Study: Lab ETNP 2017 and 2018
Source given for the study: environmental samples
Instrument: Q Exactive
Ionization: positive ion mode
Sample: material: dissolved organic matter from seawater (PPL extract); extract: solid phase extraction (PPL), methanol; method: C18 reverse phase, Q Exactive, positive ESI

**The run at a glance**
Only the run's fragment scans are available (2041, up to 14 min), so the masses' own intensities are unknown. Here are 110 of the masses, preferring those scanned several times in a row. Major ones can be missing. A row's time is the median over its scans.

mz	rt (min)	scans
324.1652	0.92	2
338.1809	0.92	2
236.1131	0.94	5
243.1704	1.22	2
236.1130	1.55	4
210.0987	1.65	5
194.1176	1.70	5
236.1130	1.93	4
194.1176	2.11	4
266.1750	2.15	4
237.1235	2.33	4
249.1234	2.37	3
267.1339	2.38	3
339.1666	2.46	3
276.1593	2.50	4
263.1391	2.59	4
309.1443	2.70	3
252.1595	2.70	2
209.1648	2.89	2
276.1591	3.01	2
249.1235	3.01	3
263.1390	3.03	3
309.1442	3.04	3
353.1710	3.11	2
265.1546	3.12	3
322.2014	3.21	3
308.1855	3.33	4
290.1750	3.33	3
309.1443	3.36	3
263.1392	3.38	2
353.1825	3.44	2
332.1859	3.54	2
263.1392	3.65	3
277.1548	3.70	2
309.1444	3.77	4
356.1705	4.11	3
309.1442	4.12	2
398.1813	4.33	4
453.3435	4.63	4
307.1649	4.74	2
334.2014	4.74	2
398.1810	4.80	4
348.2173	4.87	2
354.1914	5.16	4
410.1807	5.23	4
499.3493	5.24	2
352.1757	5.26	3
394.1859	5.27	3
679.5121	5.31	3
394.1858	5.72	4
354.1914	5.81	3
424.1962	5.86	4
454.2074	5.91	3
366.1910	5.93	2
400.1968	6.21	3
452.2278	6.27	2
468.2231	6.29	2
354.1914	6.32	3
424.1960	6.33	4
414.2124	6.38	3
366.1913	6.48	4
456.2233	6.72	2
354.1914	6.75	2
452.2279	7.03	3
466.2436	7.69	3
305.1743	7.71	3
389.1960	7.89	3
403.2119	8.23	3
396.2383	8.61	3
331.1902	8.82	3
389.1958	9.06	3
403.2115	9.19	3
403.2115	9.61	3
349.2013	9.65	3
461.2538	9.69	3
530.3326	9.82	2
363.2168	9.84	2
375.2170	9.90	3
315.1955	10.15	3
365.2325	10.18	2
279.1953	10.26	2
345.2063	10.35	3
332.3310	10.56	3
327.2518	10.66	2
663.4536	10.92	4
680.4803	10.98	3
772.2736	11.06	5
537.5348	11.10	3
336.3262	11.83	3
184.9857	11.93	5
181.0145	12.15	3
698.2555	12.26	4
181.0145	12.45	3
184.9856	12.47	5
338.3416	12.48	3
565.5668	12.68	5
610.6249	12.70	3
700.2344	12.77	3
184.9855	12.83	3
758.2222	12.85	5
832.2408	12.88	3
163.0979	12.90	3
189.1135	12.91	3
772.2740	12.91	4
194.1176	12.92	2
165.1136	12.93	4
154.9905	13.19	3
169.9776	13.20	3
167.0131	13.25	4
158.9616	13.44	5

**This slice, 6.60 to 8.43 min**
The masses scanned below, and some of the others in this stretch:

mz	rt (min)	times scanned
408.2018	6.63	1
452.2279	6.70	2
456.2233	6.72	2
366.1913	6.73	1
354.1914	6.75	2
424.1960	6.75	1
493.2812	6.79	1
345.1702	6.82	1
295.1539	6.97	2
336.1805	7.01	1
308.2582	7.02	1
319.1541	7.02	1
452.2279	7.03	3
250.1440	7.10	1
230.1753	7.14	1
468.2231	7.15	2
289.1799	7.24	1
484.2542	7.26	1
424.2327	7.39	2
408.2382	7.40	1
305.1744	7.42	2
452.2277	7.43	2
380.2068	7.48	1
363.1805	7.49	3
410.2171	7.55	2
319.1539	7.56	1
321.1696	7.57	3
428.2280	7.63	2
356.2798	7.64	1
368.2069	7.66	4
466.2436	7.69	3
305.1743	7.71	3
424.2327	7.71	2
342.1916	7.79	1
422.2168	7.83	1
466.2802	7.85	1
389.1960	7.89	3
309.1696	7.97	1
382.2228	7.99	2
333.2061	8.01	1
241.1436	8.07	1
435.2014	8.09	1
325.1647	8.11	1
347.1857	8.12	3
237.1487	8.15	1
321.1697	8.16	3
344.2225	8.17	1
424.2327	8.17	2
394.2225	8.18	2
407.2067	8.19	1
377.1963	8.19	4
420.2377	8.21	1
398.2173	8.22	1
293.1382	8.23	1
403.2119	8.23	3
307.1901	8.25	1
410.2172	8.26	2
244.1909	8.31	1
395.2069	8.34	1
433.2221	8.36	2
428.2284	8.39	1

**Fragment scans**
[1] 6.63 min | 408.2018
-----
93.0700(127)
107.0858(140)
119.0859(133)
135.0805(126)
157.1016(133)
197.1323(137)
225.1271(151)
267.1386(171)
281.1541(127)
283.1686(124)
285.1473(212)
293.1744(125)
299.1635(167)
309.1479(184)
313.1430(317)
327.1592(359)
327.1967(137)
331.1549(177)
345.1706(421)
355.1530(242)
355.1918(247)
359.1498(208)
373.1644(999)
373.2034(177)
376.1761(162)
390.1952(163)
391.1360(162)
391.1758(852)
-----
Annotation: Ion formula C21H30NO7+; adduct and structure open.
Peak assignments:
- 391.1758 C21H27O7+ (loss of NH3)
- 376.1761 C20H26NO6+ (loss of CH4O)
- 373.1644 C21H25O6+ (loss of H2O + NH3)
- 359.1498 C20H23O6+
- 355.1530 C21H23O5+ (loss of 2 H2O + NH3)
- 345.1706 C20H25O5+ (loss of CH5NO2)
- 331.1549 C19H23O5+ (loss of C2H7NO2)
- 327.1592 C20H23O4+
- 313.1430 C19H21O4+
- 309.1479 C20H21O3+
- 299.1635 C19H23O3+
- 293.1744 C17H25O4+
- 283.1686 C19H23O2+
- 281.1541 C19H21O2+
- 267.1386 C18H19O2+
- 225.1271 C16H17O+
- 197.1323 C15H17+
- 157.1016 C12H13+
- 135.0805 C9H11O+
- 119.0859 C9H11+
- 107.0858 C8H11+
- 93.0700 C7H9+

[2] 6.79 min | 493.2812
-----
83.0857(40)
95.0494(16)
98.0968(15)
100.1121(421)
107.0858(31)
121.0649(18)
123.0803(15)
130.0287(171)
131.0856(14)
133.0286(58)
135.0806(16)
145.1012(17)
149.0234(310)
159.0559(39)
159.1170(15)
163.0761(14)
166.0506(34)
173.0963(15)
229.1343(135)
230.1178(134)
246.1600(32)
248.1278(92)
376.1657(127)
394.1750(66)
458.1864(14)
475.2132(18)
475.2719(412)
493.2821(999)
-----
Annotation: Ion formula C28H37N4O4+; adduct and structure open. Class: Benzene and substituted derivatives.
Peak assignments:
- 493.2821 C28H37N4O4+ precursor
- 475.2719 C28H35N4O3+ (loss of H2O)
- 394.1750 C22H24N3O4+ (loss of C6H13N)
- 376.1657 C22H22N3O3+
- 248.1278 C14H18NO3+
- 246.1600 C14H20N3O+
- 230.1178 C14H16NO2+
- 229.1343 C14H17N2O+
- 166.0506 C8H8NO3+
- 159.0559 C9H7N2O+
- 149.0234 C8H5O3+
- 133.0286 C8H5O2+
- 121.0649 C8H9O+
- 107.0858 C8H11+
- 100.1121 C6H14N+
- 83.0857 C6H11+

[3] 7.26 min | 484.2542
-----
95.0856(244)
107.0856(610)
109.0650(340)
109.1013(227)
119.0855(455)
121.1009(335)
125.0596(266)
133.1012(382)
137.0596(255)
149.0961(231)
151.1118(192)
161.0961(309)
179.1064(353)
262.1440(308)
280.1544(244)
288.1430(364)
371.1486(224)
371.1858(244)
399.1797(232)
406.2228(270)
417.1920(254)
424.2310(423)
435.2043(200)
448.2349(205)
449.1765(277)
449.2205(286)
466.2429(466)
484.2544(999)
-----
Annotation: Ion formula C24H38NO9+; adduct and structure open.
Peak assignments:
- 484.2544 C24H38NO9+ precursor
- 466.2429 C24H36NO8+ (loss of H2O)
- 417.1920 C23H29O7+
- 406.2228 C22H32NO6+ (loss of C2H6O3)
- 399.1797 C23H27O6+
- 371.1858 C22H27O5+
- 371.1486 C21H23O6+
- 280.1544 C15H22NO4+
- 262.1440 C15H20NO3+
- 179.1064 C11H15O2+
- 161.0961 C11H13O+
- 151.1118 C10H15O+
- 149.0961 C10H13O+
- 137.0596 C8H9O2+
- 133.1012 C10H13+
- 125.0596 C7H9O2+
- 121.1009 C9H13+
- 119.0855 C9H11+
- 109.1013 C8H13+
- 109.0650 C7H9O+
- 107.0856 C8H11+
- 95.0856 C7H11+

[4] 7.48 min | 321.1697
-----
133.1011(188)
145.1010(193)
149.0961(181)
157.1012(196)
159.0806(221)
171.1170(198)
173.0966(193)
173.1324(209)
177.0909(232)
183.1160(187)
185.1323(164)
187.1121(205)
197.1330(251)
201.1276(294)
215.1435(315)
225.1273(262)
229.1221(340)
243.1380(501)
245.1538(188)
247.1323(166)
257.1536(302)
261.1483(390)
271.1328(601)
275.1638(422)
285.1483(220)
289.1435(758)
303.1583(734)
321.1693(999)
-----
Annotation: Likely formula C18H24O5 ([M+H]+, ion C18H25O5+).
Peak assignments:
- 321.1693 C18H25O5+ precursor
- 303.1583 C18H23O4+ (loss of H2O)
- 289.1435 C17H21O4+ (loss of CH4O)
- 285.1483 C18H21O3+ (loss of 2 H2O)
- 275.1638 C17H23O3+ (loss of CH2O2)
- 271.1328 C17H19O3+
- 261.1483 C16H21O3+ (loss of C2H4O2)
- 257.1536 C17H21O2+ (loss of CH2O2 + H2O)
- 247.1323 C15H19O3+ (loss of C3H6O2)
- 245.1538 C16H21O2+ (loss of C2H4O3)
- 243.1380 C16H19O2+ (loss of C2H6O3)
- 229.1221 C15H17O2+ (loss of C3H8O3)
- 225.1273 C16H17O+
- 215.1435 C15H19O+
- 201.1276 C14H17O+
- 197.1330 C15H17+
- 187.1121 C13H15O+
- 185.1323 C14H17+
- 183.1160 C14H15+
- 177.0909 C11H13O2+
- 173.1324 C13H17+
- 173.0966 C12H13O+
- 171.1170 C13H15+
- 159.0806 C11H11O+
- 157.1012 C12H13+
- 149.0961 C10H13O+
- 145.1010 C11H13+
- 133.1011 C10H13+
Ranked candidates for C18H24O5 [M+H]+:
- COC12CCC3(CO1)C1CCCC(=O)C1CC1OC(=O)C2(C)C13 (in silico): 0.12
- C=CC1(C)CCC2C(C)(C)C3C=C(OC)C2(OC3=O)C1C(=O)O: 0.03
- other: 0.85

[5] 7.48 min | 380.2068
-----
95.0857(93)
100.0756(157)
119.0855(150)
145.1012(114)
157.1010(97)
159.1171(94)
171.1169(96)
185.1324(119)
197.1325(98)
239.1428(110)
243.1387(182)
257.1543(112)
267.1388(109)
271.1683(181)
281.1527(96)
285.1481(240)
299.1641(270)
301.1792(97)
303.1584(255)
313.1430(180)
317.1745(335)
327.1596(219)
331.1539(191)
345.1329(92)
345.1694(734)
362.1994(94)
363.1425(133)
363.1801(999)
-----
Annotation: Ion formula C20H30NO6+; adduct and structure open.
Peak assignments:
- 363.1801 C20H27O6+ (loss of NH3)
- 345.1694 C20H25O5+ (loss of H2O + NH3)
- 331.1539 C19H23O5+
- 327.1596 C20H23O4+ (loss of 2 H2O + NH3)
- 317.1745 C19H25O4+ (loss of CH5NO2)
- 313.1430 C19H21O4+
- 303.1584 C18H23O4+ (loss of C2H7NO2)
- 301.1792 C19H25O3+ (loss of CH5NO3)
- 299.1641 C19H23O3+
- 285.1481 C18H21O3+
- 281.1527 C19H21O2+
- 271.1683 C18H23O2+
- 267.1388 C18H19O2+
- 257.1543 C17H21O2+
- 243.1387 C16H19O2+
- 239.1428 C17H19O+
- 197.1325 C15H17+
- 185.1324 C14H17+
- 171.1169 C13H15+
- 159.1171 C12H15+
- 157.1010 C12H13+
- 145.1012 C11H13+
- 119.0855 C9H11+
- 95.0857 C7H11+

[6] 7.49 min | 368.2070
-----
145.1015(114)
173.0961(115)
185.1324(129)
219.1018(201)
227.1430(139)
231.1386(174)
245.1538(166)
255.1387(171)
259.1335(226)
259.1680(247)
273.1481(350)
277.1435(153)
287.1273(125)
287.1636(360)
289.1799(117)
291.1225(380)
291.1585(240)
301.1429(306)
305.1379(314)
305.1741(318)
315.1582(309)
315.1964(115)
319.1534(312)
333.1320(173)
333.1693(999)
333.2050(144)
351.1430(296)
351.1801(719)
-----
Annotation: Likely formula C19H26O6 ([M+NH4]+, ion C19H30NO6+).
Peak assignments:
- 351.1801 C19H27O6+ (loss of NH3)
- 333.1693 C19H25O5+ (loss of H2O + NH3)
- 319.1534 C18H23O5+
- 315.1582 C19H23O4+ (loss of 2 H2O + NH3)
- 305.1741 C18H25O4+ (loss of CH5NO2)
- 305.1379 C17H21O5+
- 301.1429 C18H21O4+
- 291.1585 C17H23O4+ (loss of C2H7NO2)
- 291.1225 C16H19O5+
- 289.1799 C18H25O3+ (loss of CH5NO3)
- 287.1636 C18H23O3+
- 287.1273 C17H19O4+
- 277.1435 C16H21O4+ (loss of C3H9NO2)
- 273.1481 C17H21O3+
- 259.1335 C16H19O3+
- 255.1387 C17H19O2+
- 245.1538 C16H21O2+
- 231.1386 C15H19O2+
- 227.1430 C16H19O+
- 219.1018 C13H15O3+
- 185.1324 C14H17+
- 173.0961 C12H13O+
- 145.1015 C11H13+

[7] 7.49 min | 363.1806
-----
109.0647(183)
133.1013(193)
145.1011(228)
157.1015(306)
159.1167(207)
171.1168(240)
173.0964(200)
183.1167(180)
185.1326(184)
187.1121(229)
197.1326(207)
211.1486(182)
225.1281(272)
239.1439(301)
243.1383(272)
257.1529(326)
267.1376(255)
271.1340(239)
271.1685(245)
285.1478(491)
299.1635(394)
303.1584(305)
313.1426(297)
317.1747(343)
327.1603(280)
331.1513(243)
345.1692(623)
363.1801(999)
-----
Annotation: Ion formula C20H27O6+; adduct and structure open.
Peak assignments:
- 363.1801 C20H27O6+ precursor
- 345.1692 C20H25O5+ (loss of H2O)
- 317.1747 C19H25O4+ (loss of CH2O2)
- 313.1426 C19H21O4+
- 303.1584 C18H23O4+ (loss of C2H4O2)
- 299.1635 C19H23O3+ (loss of CH2O2 + H2O)
- 285.1478 C18H21O3+ (loss of C2H6O3)
- 271.1685 C18H23O2+ (loss of C2H4O4)
- 267.1376 C18H19O2+
- 257.1529 C17H21O2+
- 243.1383 C16H19O2+
- 239.1439 C17H19O+
- 225.1281 C16H17O+
- 211.1486 C16H19+
- 197.1326 C15H17+
- 187.1121 C13H15O+
- 185.1326 C14H17+
- 183.1167 C14H15+
- 173.0964 C12H13O+
- 171.1168 C13H15+
- 159.1167 C12H15+
- 157.1015 C12H13+
- 145.1011 C11H13+
- 133.1013 C10H13+
- 109.0647 C7H9O+

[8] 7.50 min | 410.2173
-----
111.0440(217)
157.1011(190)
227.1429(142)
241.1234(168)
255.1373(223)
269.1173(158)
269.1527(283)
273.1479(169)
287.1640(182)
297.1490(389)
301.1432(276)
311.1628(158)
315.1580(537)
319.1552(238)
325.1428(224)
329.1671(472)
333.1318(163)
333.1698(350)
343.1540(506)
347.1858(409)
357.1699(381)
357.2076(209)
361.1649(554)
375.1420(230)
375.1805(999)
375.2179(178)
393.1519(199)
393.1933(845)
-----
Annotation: Likely formula C21H28O7 ([M+NH4]+, ion C21H32NO7+).
Peak assignments:
- 375.1805 C21H27O6+ (loss of H2O + NH3)
- 361.1649 C20H25O6+
- 357.1699 C21H25O5+ (loss of 2 H2O + NH3)
- 347.1858 C20H27O5+ (loss of CH5NO2)
- 343.1540 C20H23O5+
- 333.1698 C19H25O5+ (loss of C2H7NO2)
- 325.1428 C20H21O4+
- 315.1580 C19H23O4+
- 301.1432 C18H21O4+
- 297.1490 C19H21O3+
- 287.1640 C18H23O3+
- 273.1479 C17H21O3+
- 269.1527 C18H21O2+
- 227.1429 C16H19O+
- 157.1011 C12H13+
- 111.0440 C6H7O2+

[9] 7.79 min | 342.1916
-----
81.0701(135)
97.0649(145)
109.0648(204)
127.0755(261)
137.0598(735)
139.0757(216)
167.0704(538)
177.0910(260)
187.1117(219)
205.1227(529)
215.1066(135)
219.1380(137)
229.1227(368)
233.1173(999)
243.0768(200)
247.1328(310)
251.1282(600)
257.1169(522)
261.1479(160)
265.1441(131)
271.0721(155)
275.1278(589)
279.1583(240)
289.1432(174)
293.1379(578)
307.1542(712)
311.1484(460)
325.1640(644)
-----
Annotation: Likely formula C17H24O6 ([M+NH4]+, ion C17H28NO6+).
Peak assignments:
- 325.1640 C17H25O6+ (loss of NH3)
- 311.1484 C16H23O6+ (loss of CH5N)
- 307.1542 C17H23O5+ (loss of H2O + NH3)
- 293.1379 C16H21O5+
- 289.1432 C17H21O4+ (loss of 2 H2O + NH3)
- 279.1583 C16H23O4+ (loss of CH5NO2)
- 275.1278 C16H19O4+
- 265.1441 C15H21O4+ (loss of C2H7NO2)
- 261.1479 C16H21O3+
- 257.1169 C16H17O3+
- 251.1282 C14H19O4+ (loss of C3H9NO2)
- 247.1328 C15H19O3+
- 233.1173 C14H17O3+
- 229.1227 C15H17O2+
- 219.1380 C14H19O2+
- 215.1066 C14H15O2+
- 205.1227 C13H17O2+
- 187.1117 C13H15O+
- 177.0910 C11H13O2+
- 167.0704 C9H11O3+
- 139.0757 C8H11O2+
- 137.0598 C8H9O2+
- 127.0755 C7H11O2+
- 109.0648 C7H9O+
- 97.0649 C6H9O+
- 81.0701 C6H9+

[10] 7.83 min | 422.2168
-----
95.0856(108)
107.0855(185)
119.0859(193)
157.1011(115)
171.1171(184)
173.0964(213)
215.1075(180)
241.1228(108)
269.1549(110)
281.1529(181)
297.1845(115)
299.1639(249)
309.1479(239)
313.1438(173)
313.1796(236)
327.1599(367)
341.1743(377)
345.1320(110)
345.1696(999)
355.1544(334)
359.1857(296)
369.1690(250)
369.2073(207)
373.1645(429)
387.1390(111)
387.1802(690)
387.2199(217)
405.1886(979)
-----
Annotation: Likely formula C22H28O7 ([M+NH4]+, ion C22H32NO7+).
Peak assignments:
- 387.1802 C22H27O6+ (loss of H2O + NH3)
- 373.1645 C21H25O6+
- 369.1690 C22H25O5+ (loss of 2 H2O + NH3)
- 359.1857 C21H27O5+ (loss of CH5NO2)
- 355.1544 C21H23O5+
- 345.1696 C20H25O5+ (loss of C2H7NO2)
- 341.1743 C21H25O4+
- 327.1599 C20H23O4+
- 313.1796 C20H25O3+
- 313.1438 C19H21O4+
- 309.1479 C20H21O3+
- 299.1639 C19H23O3+
- 297.1845 C20H25O2+
- 281.1529 C19H21O2+
- 241.1228 C16H17O2+
- 215.1075 C14H15O2+
- 173.0964 C12H13O+
- 171.1171 C13H15+
- 157.1011 C12H13+
- 119.0859 C9H11+
- 107.0855 C8H11+
- 95.0856 C7H11+

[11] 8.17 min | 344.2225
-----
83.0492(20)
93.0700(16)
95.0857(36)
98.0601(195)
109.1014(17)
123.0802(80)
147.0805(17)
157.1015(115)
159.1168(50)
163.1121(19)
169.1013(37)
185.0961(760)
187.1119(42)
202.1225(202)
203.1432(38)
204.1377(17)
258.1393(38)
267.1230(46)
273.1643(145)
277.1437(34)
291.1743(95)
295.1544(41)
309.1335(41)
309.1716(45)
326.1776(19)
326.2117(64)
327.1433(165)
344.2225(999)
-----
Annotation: Ion formula C21H30NO3+; adduct and structure open.
Peak assignments:
- 344.2225 C21H30NO3+ precursor
- 326.2117 C21H28NO2+ (loss of H2O)
- 291.1743 C21H23O+ (loss of 2 H2O + NH3)
- 273.1643 C21H21+
- 203.1432 C14H19O+
- 202.1225 C13H16NO+
- 187.1119 C13H15O+
- 185.0961 C13H13O+
- 169.1013 C13H13+
- 159.1168 C12H15+
- 157.1015 C12H13+
- 123.0802 C8H11O+
- 98.0601 C5H8NO+
- 95.0857 C7H11+

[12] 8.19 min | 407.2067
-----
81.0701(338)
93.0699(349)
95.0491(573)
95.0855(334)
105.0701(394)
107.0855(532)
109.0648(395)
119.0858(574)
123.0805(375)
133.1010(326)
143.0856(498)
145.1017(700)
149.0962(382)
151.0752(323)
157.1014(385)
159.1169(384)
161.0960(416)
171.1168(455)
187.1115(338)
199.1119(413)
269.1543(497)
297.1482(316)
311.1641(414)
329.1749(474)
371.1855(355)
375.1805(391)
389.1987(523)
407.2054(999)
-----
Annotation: Likely formula C22H30O7 ([M+H]+, ion C22H31O7+).
Peak assignments:
- 407.2054 C22H31O7+ precursor
- 375.1805 C21H27O6+ (loss of CH4O)
- 371.1855 C22H27O5+ (loss of 2 H2O)
- 329.1749 C20H25O4+ (loss of C2H6O3)
- 311.1641 C20H23O3+
- 297.1482 C19H21O3+
- 269.1543 C18H21O2+
- 199.1119 C14H15O+
- 187.1115 C13H15O+
- 171.1168 C13H15+
- 161.0960 C11H13O+
- 159.1169 C12H15+
- 157.1014 C12H13+
- 151.0752 C9H11O2+
- 149.0962 C10H13O+
- 145.1017 C11H13+
- 143.0856 C11H11+
- 133.1010 C10H13+
- 123.0805 C8H11O+
- 119.0858 C9H11+
- 109.0648 C7H9O+
- 107.0855 C8H11+
- 105.0701 C8H9+
- 95.0855 C7H11+
- 95.0491 C6H7O+
- 93.0699 C7H9+
- 81.0701 C6H9+

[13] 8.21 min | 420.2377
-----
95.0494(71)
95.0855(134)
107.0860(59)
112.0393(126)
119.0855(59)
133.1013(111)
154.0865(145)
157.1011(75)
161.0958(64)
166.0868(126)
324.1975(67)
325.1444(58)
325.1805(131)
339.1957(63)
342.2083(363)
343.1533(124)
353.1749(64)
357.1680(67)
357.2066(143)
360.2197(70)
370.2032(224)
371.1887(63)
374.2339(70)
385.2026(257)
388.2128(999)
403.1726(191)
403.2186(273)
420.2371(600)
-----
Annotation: Best ion formula, uncertain: C23H34NO6+.
Peak assignments:
- 420.2371 C23H34NO6+ precursor
- 388.2128 C22H30NO5+ (loss of CH4O)
- 357.2066 C22H29O4+ (loss of CH5NO2)
- 353.1749 C22H25O4+
- 343.1533 C20H23O5+
- 339.1957 C22H27O3+
- 325.1805 C21H25O3+
- 325.1444 C20H21O4+
- 166.0868 C9H12NO2+
- 161.0958 C11H13O+
- 157.1011 C12H13+
- 154.0865 C8H12NO2+
- 133.1013 C10H13+
- 119.0855 C9H11+
- 112.0393 C5H6NO2+
- 107.0860 C8H11+
- 95.0855 C7H11+
- 95.0494 C6H7O+

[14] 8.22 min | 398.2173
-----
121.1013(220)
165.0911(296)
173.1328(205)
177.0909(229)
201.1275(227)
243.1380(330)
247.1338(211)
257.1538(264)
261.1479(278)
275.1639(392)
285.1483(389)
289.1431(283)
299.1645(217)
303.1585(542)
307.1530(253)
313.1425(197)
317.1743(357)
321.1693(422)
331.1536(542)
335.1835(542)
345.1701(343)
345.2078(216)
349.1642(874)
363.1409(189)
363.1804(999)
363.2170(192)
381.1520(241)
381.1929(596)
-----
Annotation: Likely formula C20H28O7 ([M+NH4]+, ion C20H32NO7+).
Peak assignments:
- 363.1804 C20H27O6+ (loss of H2O + NH3)
- 349.1642 C19H25O6+
- 345.1701 C20H25O5+ (loss of 2 H2O + NH3)
- 331.1536 C19H23O5+
- 321.1693 C18H25O5+ (loss of C2H7NO2)
- 317.1743 C19H25O4+
- 313.1425 C19H21O4+
- 307.1530 C17H23O5+ (loss of C3H9NO2)
- 303.1585 C18H23O4+
- 299.1645 C19H23O3+
- 289.1431 C17H21O4+
- 285.1483 C18H21O3+
- 275.1639 C17H23O3+
- 261.1479 C16H21O3+
- 257.1538 C17H21O2+
- 247.1338 C15H19O3+
- 201.1275 C14H17O+
- 177.0909 C11H13O2+
- 173.1328 C13H17+
- 165.0911 C10H13O2+
- 121.1013 C9H13+

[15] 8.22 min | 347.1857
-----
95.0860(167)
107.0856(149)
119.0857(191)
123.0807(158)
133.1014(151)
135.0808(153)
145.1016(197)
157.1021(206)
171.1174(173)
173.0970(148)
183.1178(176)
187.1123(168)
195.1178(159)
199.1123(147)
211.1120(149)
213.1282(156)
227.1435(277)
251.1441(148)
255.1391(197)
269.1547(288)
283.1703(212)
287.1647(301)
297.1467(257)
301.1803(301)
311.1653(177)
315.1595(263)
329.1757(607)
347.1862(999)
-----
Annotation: Ion formula C20H27O5+; adduct and structure open.
Peak assignments:
- 347.1862 C20H27O5+ precursor
- 329.1757 C20H25O4+ (loss of H2O)
- 315.1595 C19H23O4+ (loss of CH4O)
- 301.1803 C19H25O3+ (loss of CH2O2)
- 287.1647 C18H23O3+ (loss of C2H4O2)
- 227.1435 C16H19O+
- 213.1282 C15H17O+
- 211.1120 C15H15O+
- 199.1123 C14H15O+
- 187.1123 C13H15O+
- 173.0970 C12H13O+
- 171.1174 C13H15+
- 157.1021 C12H13+
- 145.1016 C11H13+
- 135.0808 C9H11O+
- 133.1014 C10H13+
- 123.0807 C8H11O+
- 119.0857 C9H11+
- 107.0856 C8H11+
- 95.0860 C7H11+

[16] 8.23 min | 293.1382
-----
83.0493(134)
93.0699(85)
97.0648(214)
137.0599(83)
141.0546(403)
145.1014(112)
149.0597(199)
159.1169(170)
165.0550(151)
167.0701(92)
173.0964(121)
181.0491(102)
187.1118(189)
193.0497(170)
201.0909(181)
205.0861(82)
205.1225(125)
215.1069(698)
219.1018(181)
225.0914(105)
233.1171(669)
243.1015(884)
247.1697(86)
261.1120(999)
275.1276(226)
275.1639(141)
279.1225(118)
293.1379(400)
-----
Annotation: Ion formula C16H21O5+; adduct and structure open.
Peak assignments:
- 293.1379 C16H21O5+ precursor
- 279.1225 C15H19O5+ (loss of CH2)
- 275.1276 C16H19O4+ (loss of H2O)
- 261.1120 C15H17O4+ (loss of CH4O)
- 243.1015 C15H15O3+
- 233.1171 C14H17O3+ (loss of C2H4O2)
- 225.0914 C15H13O2+
- 219.1018 C13H15O3+ (loss of C3H6O2)
- 215.1069 C14H15O2+ (loss of C2H6O3)
- 205.1225 C13H17O2+ (loss of C3H4O3)
- 205.0861 C12H13O3+ (loss of C4H8O2)
- 201.0909 C13H13O2+ (loss of C3H8O3)
- 193.0497 C10H9O4+
- 187.1118 C13H15O+
- 181.0491 C9H9O4+
- 173.0964 C12H13O+
- 167.0701 C9H11O3+
- 165.0550 C9H9O3+
- 159.1169 C12H15+
- 149.0597 C9H9O2+
- 145.1014 C11H13+
- 141.0546 C7H9O3+
- 137.0599 C8H9O2+
- 97.0648 C6H9O+
- 93.0699 C7H9+
- 83.0493 C5H7O+

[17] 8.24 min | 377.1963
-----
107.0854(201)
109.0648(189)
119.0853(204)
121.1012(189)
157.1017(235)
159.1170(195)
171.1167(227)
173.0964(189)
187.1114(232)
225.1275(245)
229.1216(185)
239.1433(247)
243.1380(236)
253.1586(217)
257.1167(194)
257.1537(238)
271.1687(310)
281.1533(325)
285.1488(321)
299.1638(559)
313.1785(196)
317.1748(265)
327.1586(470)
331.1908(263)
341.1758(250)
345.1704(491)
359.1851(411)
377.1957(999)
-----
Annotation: Ion formula C21H29O6+; adduct and structure open.
Peak assignments:
- 377.1957 C21H29O6+ precursor
- 359.1851 C21H27O5+ (loss of H2O)
- 345.1704 C20H25O5+ (loss of CH4O)
- 341.1758 C21H25O4+ (loss of 2 H2O)
- 331.1908 C20H27O4+ (loss of CH2O2)
- 327.1586 C20H23O4+
- 317.1748 C19H25O4+ (loss of C2H4O2)
- 299.1638 C19H23O3+ (loss of C2H6O3)
- 285.1488 C18H21O3+ (loss of C3H8O3)
- 281.1533 C19H21O2+
- 271.1687 C18H23O2+
- 257.1537 C17H21O2+
- 257.1167 C16H17O3+
- 253.1586 C18H21O+
- 243.1380 C16H19O2+
- 239.1433 C17H19O+
- 229.1216 C15H17O2+
- 225.1275 C16H17O+
- 187.1114 C13H15O+
- 173.0964 C12H13O+
- 171.1167 C13H15+
- 159.1170 C12H15+
- 157.1017 C12H13+
- 121.1012 C9H13+
- 119.0853 C9H11+
- 109.0648 C7H9O+
- 107.0854 C8H11+

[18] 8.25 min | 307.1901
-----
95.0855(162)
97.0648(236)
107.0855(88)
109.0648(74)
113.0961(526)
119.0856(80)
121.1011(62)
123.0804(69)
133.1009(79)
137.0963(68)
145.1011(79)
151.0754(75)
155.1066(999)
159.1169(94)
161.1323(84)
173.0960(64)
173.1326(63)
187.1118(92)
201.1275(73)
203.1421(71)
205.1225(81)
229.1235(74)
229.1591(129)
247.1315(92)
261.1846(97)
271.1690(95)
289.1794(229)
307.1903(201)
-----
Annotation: Ion formula C18H27O4+; adduct and structure open.
Peak assignments:
- 307.1903 C18H27O4+ precursor
- 289.1794 C18H25O3+ (loss of H2O)
- 271.1690 C18H23O2+ (loss of 2 H2O)
- 261.1846 C17H25O2+ (loss of CH2O2)
- 229.1591 C16H21O+ (loss of C2H6O3)
- 205.1225 C13H17O2+
- 203.1421 C14H19O+
- 201.1275 C14H17O+
- 187.1118 C13H15O+
- 173.1326 C13H17+
- 173.0960 C12H13O+
- 161.1323 C12H17+
- 159.1169 C12H15+
- 155.1066 C9H15O2+
- 151.0754 C9H11O2+
- 145.1011 C11H13+
- 137.0963 C9H13O+
- 133.1009 C10H13+
- 123.0804 C8H11O+
- 121.1011 C9H13+
- 119.0856 C9H11+
- 113.0961 C7H13O+
- 109.0648 C7H9O+
- 107.0855 C8H11+
- 97.0648 C6H9O+
- 95.0855 C7H11+

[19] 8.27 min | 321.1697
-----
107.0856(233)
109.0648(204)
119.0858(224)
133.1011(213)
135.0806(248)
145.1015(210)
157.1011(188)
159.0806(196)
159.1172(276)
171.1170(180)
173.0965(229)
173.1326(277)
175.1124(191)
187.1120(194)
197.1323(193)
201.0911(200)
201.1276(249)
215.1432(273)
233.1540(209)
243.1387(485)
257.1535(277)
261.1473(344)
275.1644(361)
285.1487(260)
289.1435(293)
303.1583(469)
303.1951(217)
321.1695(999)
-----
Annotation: Ion formula C18H25O5+; adduct and structure open.
Peak assignments:
- 321.1695 C18H25O5+ precursor
- 303.1583 C18H23O4+ (loss of H2O)
- 289.1435 C17H21O4+ (loss of CH4O)
- 285.1487 C18H21O3+ (loss of 2 H2O)
- 275.1644 C17H23O3+ (loss of CH2O2)
- 257.1535 C17H21O2+ (loss of CH2O2 + H2O)
- 243.1387 C16H19O2+ (loss of C2H6O3)
- 233.1540 C15H21O2+ (loss of C3H4O3)
- 215.1432 C15H19O+
- 201.1276 C14H17O+
- 201.0911 C13H13O2+
- 197.1323 C15H17+
- 187.1120 C13H15O+
- 175.1124 C12H15O+
- 173.1326 C13H17+
- 173.0965 C12H13O+
- 171.1170 C13H15+
- 159.1172 C12H15+
- 159.0806 C11H11O+
- 157.1011 C12H13+
- 145.1015 C11H13+
- 135.0806 C9H11O+
- 133.1011 C10H13+
- 119.0858 C9H11+
- 109.0648 C7H9O+
- 107.0856 C8H11+

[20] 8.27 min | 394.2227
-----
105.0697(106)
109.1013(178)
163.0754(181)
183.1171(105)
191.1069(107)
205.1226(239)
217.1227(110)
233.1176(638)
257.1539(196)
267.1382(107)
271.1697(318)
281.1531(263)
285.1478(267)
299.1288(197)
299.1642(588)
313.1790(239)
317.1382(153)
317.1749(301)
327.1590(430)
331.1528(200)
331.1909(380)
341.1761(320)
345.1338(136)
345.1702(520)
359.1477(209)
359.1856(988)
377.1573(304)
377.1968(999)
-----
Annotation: Likely formula C21H28O6 ([M+NH4]+, ion C21H32NO6+).
Peak assignments:
- 377.1968 C21H29O6+ (loss of NH3)
- 359.1856 C21H27O5+ (loss of H2O + NH3)
- 345.1702 C20H25O5+
- 331.1909 C20H27O4+ (loss of CH5NO2)
- 327.1590 C20H23O4+
- 317.1749 C19H25O4+ (loss of C2H7NO2)
- 317.1382 C18H21O5+
- 313.1790 C20H25O3+
- 299.1642 C19H23O3+
- 285.1478 C18H21O3+
- 281.1531 C19H21O2+
- 271.1697 C18H23O2+
- 267.1382 C18H19O2+
- 257.1539 C17H21O2+
- 233.1176 C14H17O3+
- 217.1227 C14H17O2+
- 205.1226 C13H17O2+
- 191.1069 C12H15O2+
- 183.1171 C14H15+
- 163.0754 C10H11O2+
- 109.1013 C8H13+
- 105.0697 C8H9+

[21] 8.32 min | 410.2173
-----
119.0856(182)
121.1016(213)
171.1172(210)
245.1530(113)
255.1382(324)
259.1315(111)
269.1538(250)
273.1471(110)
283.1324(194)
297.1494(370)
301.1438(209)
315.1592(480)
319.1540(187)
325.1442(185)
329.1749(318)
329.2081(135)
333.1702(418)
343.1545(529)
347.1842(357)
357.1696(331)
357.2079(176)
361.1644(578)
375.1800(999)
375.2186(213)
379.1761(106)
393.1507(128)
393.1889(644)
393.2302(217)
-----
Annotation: Likely formula C21H28O7 ([M+NH4]+, ion C21H32NO7+).
Peak assignments:
- 379.1761 C20H27O7+ (loss of CH5N)
- 375.1800 C21H27O6+ (loss of H2O + NH3)
- 361.1644 C20H25O6+
- 357.1696 C21H25O5+ (loss of 2 H2O + NH3)
- 347.1842 C20H27O5+ (loss of CH5NO2)
- 343.1545 C20H23O5+
- 333.1702 C19H25O5+ (loss of C2H7NO2)
- 329.1749 C20H25O4+
- 325.1442 C20H21O4+
- 319.1540 C18H23O5+ (loss of C3H9NO2)
- 315.1592 C19H23O4+
- 301.1438 C18H21O4+
- 297.1494 C19H21O3+
- 283.1324 C18H19O3+
- 269.1538 C18H21O2+
- 245.1530 C16H21O2+
- 171.1172 C13H15+
- 121.1016 C9H13+
- 119.0856 C9H11+

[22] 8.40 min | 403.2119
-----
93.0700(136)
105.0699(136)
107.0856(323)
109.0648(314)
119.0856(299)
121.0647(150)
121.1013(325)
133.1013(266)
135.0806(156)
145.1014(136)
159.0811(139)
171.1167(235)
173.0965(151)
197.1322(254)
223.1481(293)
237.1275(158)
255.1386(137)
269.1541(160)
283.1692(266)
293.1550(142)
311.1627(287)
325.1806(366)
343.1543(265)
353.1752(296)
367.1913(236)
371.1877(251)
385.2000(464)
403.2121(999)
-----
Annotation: Ion formula C23H31O6+; adduct and structure open.
Peak assignments:
- 403.2121 C23H31O6+ precursor
- 385.2000 C23H29O5+ (loss of H2O)
- 367.1913 C23H27O4+ (loss of 2 H2O)
- 353.1752 C22H25O4+
- 343.1543 C20H23O5+ (loss of C3H8O)
- 325.1806 C21H25O3+ (loss of C2H6O3)
- 283.1692 C19H23O2+
- 269.1541 C18H21O2+
- 255.1386 C17H19O2+
- 237.1275 C17H17O+
- 223.1481 C17H19+
- 197.1322 C15H17+
- 173.0965 C12H13O+
- 171.1167 C13H15+
- 159.0811 C11H11O+
- 145.1014 C11H13+
- 135.0806 C9H11O+
- 133.1013 C10H13+
- 121.1013 C9H13+
- 121.0647 C8H9O+
- 119.0856 C9H11+
- 109.0648 C7H9O+
- 107.0856 C8H11+
- 105.0699 C8H9+
- 93.0700 C7H9+

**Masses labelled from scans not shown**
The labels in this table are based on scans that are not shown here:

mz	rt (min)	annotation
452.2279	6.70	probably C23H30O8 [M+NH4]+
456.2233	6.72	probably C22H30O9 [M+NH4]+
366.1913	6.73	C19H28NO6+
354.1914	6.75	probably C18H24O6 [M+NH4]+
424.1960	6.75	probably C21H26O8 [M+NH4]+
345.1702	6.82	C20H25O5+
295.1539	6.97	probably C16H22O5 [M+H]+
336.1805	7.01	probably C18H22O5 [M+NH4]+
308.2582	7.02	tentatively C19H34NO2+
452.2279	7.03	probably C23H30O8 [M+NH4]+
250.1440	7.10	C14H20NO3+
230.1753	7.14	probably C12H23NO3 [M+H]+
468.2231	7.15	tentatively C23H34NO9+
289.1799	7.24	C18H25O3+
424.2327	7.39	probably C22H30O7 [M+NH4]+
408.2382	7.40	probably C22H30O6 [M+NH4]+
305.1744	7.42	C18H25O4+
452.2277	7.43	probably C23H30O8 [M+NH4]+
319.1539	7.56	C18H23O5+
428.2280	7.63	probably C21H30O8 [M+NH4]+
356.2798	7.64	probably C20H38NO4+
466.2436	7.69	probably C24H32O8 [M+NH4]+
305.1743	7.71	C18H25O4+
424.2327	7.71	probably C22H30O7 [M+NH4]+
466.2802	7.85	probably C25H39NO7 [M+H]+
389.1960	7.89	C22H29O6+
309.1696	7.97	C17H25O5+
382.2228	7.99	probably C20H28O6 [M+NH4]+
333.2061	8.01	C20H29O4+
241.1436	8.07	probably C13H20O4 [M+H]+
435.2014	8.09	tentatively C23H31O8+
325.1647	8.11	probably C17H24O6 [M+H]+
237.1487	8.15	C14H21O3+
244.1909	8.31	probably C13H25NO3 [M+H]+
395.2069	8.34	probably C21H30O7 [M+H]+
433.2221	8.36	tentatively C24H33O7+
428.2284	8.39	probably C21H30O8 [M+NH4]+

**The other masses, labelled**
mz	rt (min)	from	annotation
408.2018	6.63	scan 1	C21H30NO7+
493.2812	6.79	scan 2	C28H37N4O4+
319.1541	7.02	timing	probably [M+H]+ of the molecule that gives 336.1805 (C18H22O5)
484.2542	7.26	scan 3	C24H38NO9+
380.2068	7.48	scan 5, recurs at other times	C20H30NO6+ (perhaps background, or a peak's tail)
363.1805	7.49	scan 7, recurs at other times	C20H27O6+ (perhaps background, or a peak's tail)
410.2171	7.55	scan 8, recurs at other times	probably C21H28O7 [M+NH4]+ (perhaps background, or a peak's tail)
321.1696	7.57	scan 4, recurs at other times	probably C18H24O5 [M+H]+ (perhaps background, or a peak's tail)
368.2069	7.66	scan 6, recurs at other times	probably C19H26O6 [M+NH4]+ (perhaps background, or a peak's tail)
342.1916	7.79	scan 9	probably C17H24O6 [M+NH4]+
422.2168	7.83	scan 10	probably C22H28O7 [M+NH4]+
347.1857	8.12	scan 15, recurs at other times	C20H27O5+ (perhaps background, or a peak's tail)
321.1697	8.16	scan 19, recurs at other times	C18H25O5+ (perhaps background, or a peak's tail)
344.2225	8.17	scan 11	C21H30NO3+
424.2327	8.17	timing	probably [M+NH4]+ of the molecule that gives 407.2067 (C22H30O7)
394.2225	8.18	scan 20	probably C21H28O6 [M+NH4]+
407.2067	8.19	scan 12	probably C22H30O7 [M+H]+
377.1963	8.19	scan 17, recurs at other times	C21H29O6+ (perhaps background, or a peak's tail)
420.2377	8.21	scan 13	tentatively C23H34NO6+
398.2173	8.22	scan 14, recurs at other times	probably C20H28O7 [M+NH4]+ (perhaps background, or a peak's tail)
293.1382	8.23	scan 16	C16H21O5+
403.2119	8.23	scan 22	C23H31O6+
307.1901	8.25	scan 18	C18H27O4+
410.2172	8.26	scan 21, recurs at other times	probably C21H28O7 [M+NH4]+ (perhaps background, or a peak's tail)

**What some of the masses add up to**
- At 7.01 min, 2 masses probably come from one molecule, C18H22O5: 336.1805 [M+NH4]+ and 319.1541 [M+H]+.
- At 8.19 min, 2 masses probably come from one molecule, C22H30O7: 407.2067 [M+H]+ and 424.2327 [M+NH4]+.